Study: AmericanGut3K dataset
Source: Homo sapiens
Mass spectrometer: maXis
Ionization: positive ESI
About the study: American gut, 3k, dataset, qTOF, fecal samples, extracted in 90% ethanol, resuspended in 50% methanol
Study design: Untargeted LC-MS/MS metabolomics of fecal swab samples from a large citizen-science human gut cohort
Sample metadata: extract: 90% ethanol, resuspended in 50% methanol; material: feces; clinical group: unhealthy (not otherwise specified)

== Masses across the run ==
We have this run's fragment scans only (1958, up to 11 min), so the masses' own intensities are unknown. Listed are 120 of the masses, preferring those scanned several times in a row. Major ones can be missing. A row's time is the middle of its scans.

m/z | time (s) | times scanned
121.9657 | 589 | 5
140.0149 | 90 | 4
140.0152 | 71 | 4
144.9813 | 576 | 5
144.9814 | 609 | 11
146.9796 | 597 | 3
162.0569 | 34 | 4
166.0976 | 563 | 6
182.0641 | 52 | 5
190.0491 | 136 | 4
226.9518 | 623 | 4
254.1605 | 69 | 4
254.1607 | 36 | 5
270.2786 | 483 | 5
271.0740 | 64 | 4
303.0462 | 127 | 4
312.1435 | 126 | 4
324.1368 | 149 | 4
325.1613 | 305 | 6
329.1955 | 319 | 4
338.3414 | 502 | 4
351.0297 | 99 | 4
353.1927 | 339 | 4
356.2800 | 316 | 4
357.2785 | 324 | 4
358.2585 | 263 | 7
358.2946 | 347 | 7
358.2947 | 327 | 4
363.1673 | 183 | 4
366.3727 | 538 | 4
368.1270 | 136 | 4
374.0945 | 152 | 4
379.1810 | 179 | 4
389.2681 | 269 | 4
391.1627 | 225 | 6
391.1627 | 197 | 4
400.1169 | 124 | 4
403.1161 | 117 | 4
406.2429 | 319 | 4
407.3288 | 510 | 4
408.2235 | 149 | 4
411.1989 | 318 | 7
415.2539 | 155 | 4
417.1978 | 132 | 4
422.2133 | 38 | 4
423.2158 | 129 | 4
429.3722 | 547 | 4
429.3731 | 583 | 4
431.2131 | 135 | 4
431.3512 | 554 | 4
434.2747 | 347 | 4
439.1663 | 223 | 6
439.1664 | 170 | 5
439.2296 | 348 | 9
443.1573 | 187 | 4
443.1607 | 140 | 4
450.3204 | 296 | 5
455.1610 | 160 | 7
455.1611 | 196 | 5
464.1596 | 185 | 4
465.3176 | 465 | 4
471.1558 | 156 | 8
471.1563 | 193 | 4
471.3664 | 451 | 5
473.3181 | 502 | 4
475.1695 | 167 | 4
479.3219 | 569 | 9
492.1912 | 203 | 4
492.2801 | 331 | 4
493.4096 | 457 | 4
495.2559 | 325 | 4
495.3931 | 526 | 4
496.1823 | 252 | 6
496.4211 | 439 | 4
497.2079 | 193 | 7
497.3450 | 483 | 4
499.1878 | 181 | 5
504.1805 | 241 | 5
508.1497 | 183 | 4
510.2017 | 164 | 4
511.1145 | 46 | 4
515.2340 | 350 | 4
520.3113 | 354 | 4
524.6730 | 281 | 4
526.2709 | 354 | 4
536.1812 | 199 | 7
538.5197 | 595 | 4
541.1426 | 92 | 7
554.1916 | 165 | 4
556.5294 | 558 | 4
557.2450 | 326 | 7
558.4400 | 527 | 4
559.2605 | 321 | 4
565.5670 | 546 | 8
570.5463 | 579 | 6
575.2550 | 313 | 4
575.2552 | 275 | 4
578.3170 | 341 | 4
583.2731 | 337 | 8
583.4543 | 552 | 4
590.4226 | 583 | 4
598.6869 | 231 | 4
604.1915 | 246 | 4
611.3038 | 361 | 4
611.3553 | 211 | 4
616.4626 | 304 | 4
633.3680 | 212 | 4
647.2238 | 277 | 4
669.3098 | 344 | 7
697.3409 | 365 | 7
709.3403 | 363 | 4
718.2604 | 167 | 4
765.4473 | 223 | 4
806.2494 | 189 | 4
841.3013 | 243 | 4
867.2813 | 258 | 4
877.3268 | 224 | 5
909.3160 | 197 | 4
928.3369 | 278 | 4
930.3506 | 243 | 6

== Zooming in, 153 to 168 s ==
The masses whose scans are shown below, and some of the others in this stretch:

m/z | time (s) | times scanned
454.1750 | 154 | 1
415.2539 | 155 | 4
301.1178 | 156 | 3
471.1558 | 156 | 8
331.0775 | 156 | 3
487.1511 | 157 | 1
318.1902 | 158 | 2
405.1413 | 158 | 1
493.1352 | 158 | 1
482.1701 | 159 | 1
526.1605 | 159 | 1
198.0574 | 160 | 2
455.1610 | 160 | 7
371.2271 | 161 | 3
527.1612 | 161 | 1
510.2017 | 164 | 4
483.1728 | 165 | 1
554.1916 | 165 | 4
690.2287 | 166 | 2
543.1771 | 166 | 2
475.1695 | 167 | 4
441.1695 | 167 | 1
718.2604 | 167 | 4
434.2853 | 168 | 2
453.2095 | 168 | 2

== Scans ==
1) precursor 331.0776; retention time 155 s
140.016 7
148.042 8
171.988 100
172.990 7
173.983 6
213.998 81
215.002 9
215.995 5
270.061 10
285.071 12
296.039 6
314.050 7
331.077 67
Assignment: Ion C13H19N2O4S2+, likely [M+H]+ of C13H18N2O4S2; structure open. Estimated probability 0.99. Class: Carboxylic acids and derivatives.

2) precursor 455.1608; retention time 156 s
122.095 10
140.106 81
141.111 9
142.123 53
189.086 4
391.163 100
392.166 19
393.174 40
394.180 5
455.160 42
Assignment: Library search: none. No formula scored well. By mass alone: 142.123 C8H16NO+, 122.095 C8H12N+.

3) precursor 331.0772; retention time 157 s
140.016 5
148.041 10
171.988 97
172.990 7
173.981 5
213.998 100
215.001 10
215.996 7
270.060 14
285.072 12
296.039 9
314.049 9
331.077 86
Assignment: Ion C13H19N2O4S2+, likely [M+H]+ of C13H18N2O4S2; structure open. Estimated probability 0.99. Class: Carboxylic acids and derivatives.

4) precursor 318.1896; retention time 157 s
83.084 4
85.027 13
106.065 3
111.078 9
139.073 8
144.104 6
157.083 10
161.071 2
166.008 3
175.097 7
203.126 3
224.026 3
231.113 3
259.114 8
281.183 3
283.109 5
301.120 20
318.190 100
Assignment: Ion formula probably C15H28NO6+. A better scan would help confirm this.

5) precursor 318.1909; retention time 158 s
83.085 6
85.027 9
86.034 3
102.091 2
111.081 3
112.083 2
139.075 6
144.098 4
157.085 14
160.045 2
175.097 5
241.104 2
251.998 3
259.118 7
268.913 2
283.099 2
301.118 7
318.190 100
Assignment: Assigned product ions: 259.118 C12H19O6+, 157.085 C8H13O3+, 139.075 C8H11O2+, 83.085 C6H11+. Ion C15H28NO6+, likely [M+H]+ of C15H27NO6; structure open. Estimated probability 0.89.

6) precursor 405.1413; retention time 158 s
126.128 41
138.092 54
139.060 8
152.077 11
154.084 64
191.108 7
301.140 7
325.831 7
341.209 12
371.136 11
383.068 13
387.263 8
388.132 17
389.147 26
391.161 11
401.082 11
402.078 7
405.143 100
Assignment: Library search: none. No formula scored well. By mass alone: 126.128 C8H16N+.

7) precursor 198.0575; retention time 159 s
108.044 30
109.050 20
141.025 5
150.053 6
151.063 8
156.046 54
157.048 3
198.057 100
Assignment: Ion formula probably C9H12NO2S+. A better scan would help confirm this.

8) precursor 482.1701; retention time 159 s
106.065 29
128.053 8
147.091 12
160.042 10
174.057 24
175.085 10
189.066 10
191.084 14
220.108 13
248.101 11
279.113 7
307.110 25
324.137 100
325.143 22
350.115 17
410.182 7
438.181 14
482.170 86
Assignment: Assigned product ions: 324.137 C15H22N3O3S+, 307.110 C15H19N2O3S+, 106.065 C7H8N+. Ion C20H28N5O7S+, likely [M+H]+ of C20H27N5O7S; structure open. Estimated probability 0.78.

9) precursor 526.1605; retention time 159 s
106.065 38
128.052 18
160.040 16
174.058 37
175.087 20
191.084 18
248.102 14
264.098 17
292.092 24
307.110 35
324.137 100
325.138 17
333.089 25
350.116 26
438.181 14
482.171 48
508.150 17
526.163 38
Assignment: Fragment formulas: 482.171 C20H28N5O7S+, 324.137 C15H22N3O3S+, 174.058 C7H12NO2S+, 106.065 C7H8N+. Ion formula probably C21H28N5O9S+. Estimated probability 0.63.

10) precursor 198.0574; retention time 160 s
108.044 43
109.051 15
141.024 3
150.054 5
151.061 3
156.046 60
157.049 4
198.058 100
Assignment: Ion formula probably C9H12NO2S+. A better scan would help confirm this.

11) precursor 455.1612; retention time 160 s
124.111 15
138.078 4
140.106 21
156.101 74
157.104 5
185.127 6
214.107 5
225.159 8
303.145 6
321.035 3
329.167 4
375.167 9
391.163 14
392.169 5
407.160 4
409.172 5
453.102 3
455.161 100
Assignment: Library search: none. Tentative formulas, best first: C17H32N2O8PS+, score 0.09. By mass alone: 124.111 C8H14N+.

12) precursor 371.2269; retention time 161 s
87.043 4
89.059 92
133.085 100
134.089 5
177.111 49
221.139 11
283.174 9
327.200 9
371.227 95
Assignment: Octaethylene glycol, OCCOCCOCCOCCOCCOCCOCCOCCO; C16H34O9, [M+H]+. No standard was run. Estimated probability 0.91. Class: Organooxygen compounds.
Ranked candidates for C16H34O9 [M+H]+:
- Octaethylene glycol, OCCOCCOCCOCCOCCOCCOCCOCCO, p=91%
- other, p=9%

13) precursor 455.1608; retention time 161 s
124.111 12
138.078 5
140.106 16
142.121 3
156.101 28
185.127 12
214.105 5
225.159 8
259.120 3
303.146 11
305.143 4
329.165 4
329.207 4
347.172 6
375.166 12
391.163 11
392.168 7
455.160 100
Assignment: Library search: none. No formula scored well. By mass alone: 124.111 C8H14N+.

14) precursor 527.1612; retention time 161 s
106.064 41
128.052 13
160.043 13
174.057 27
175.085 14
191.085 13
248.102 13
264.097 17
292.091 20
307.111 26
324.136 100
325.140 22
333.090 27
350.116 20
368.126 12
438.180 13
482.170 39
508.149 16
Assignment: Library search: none. No formula scored well. By mass alone: 106.064 C7H8N+.

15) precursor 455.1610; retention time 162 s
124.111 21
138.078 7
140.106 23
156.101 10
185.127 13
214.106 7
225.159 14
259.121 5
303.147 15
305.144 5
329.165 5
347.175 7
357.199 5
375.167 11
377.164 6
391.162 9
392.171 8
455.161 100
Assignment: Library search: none. Tentative formulas, best first: C17H32N2O8PS+, score 0.11.

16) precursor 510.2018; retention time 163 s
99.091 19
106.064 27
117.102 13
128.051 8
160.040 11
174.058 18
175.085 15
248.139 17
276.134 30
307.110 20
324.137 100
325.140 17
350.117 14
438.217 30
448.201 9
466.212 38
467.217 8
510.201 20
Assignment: Ion formula probably C22H32N5O7S+. Estimated probability 0.56.

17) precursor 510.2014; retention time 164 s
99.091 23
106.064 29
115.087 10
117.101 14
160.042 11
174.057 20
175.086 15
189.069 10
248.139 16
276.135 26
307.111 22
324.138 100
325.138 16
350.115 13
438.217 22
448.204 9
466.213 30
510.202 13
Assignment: Ion formula probably C22H32N5O7S+. Estimated probability 0.56.

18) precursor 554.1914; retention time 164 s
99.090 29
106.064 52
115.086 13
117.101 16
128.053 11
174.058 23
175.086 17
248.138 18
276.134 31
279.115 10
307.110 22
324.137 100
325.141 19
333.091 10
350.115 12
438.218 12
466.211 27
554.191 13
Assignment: Ion C23H32N5O9S+, likely [M+H]+ of C23H31N5O9S; structure open. Estimated probability 0.81. Class: Carboxylic acids and derivatives.
Ranked candidates for C23H31N5O9S [M+H]+:
- CCN(CCNC(=O)NC(C(=O)NC(C(=O)O)C1NC(C(=O)O)C(C)(C)S1)c1ccccc1)C(=O)C(=O)O, p=28%
- other, p=72%

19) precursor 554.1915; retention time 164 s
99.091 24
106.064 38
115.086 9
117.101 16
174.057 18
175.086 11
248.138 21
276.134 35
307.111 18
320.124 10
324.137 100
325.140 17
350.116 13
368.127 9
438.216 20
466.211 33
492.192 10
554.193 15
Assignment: Fragments: 324.137 C15H22N3O3S+, 106.064 C7H8N+. Ion C23H32N5O9S+, likely [M+H]+ of C23H31N5O9S; structure open. Estimated probability 0.81. Class: Carboxylic acids and derivatives.
Ranked candidates for C23H31N5O9S [M+H]+:
- CCN(CCNC(=O)NC(C(=O)NC(C(=O)O)C1NC(C(=O)O)C(C)(C)S1)c1ccccc1)C(=O)C(=O)O, p=28%
- other, p=72%

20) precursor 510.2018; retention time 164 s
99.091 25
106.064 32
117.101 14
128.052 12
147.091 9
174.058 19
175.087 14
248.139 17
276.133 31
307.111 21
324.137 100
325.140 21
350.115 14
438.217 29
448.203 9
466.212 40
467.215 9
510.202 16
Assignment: Fragments: 466.212 C21H32N5O5S+, 324.137 C15H22N3O3S+, 276.133 C14H18N3O3+, 106.064 C7H8N+. Ion formula probably C22H32N5O7S+. Estimated probability 0.56.

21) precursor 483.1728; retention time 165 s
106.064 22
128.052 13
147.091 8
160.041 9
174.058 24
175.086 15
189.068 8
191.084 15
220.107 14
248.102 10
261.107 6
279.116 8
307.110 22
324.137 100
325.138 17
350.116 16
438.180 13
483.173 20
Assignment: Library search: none. No formula scored well. By mass alone: 147.091 C9H11N2+, 106.064 C7H8N+.

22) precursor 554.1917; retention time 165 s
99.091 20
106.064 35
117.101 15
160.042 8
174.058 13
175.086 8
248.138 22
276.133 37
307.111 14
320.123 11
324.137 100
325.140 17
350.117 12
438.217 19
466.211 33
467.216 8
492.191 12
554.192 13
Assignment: Fragments: 324.137 C15H22N3O3S+, 276.133 C14H18N3O3+, 106.064 C7H8N+. Ion C23H32N5O9S+, likely [M+H]+ of C23H31N5O9S; structure open. Estimated probability 0.81. Class: Carboxylic acids and derivatives.
Ranked candidates for C23H31N5O9S [M+H]+:
- CCN(CCNC(=O)NC(C(=O)NC(C(=O)O)C1NC(C(=O)O)C(C)(C)S1)c1ccccc1)C(=O)C(=O)O, p=28%
- other, p=72%

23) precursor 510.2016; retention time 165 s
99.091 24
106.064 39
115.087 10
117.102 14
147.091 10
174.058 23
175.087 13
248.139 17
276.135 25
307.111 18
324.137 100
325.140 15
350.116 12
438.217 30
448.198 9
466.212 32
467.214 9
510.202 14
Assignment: Peaks explained: 466.212 C21H32N5O5S+, 438.217 C20H32N5O4S+, 324.137 C15H22N3O3S+, 106.064 C7H8N+. Ion formula probably C22H32N5O7S+. Estimated probability 0.56.

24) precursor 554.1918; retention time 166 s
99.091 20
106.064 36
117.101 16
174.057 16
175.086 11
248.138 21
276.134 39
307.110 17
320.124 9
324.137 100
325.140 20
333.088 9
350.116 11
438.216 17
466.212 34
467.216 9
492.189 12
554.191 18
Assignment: Assigned ions: 466.212 C21H32N5O5S+, 324.137 C15H22N3O3S+, 276.134 C14H18N3O3+, 106.064 C7H8N+. Ion C23H32N5O9S+, likely [M+H]+ of C23H31N5O9S; structure open. Estimated probability 0.81. Class: Carboxylic acids and derivatives.
Ranked candidates for C23H31N5O9S [M+H]+:
- CCN(CCNC(=O)NC(C(=O)NC(C(=O)O)C1NC(C(=O)O)C(C)(C)S1)c1ccccc1)C(=O)C(=O)O, p=28%
- other, p=72%

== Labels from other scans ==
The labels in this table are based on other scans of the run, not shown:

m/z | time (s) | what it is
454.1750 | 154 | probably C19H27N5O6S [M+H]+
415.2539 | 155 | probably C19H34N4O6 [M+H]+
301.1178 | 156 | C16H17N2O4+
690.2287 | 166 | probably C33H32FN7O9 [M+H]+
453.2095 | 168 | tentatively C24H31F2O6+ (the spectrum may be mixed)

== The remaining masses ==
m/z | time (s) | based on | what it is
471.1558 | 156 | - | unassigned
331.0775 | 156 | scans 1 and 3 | probably C13H18N2O4S2 [M+H]+
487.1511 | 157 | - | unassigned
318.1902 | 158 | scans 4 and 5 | probably C15H27NO6 [M+H]+
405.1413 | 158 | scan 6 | unassigned
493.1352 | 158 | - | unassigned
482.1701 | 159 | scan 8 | probably C20H27N5O7S [M+H]+
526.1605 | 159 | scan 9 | tentatively C21H28N5O9S+
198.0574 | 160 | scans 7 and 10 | tentatively C9H12NO2S+
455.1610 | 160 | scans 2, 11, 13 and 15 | unassigned
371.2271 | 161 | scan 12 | Octaethylene glycol, C16H34O9 [M+H]+, usually a lab contaminant
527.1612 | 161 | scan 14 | unassigned
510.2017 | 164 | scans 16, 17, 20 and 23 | tentatively C22H32N5O7S+
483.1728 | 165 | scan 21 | unassigned
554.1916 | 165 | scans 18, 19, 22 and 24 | probably C23H31N5O9S [M+H]+
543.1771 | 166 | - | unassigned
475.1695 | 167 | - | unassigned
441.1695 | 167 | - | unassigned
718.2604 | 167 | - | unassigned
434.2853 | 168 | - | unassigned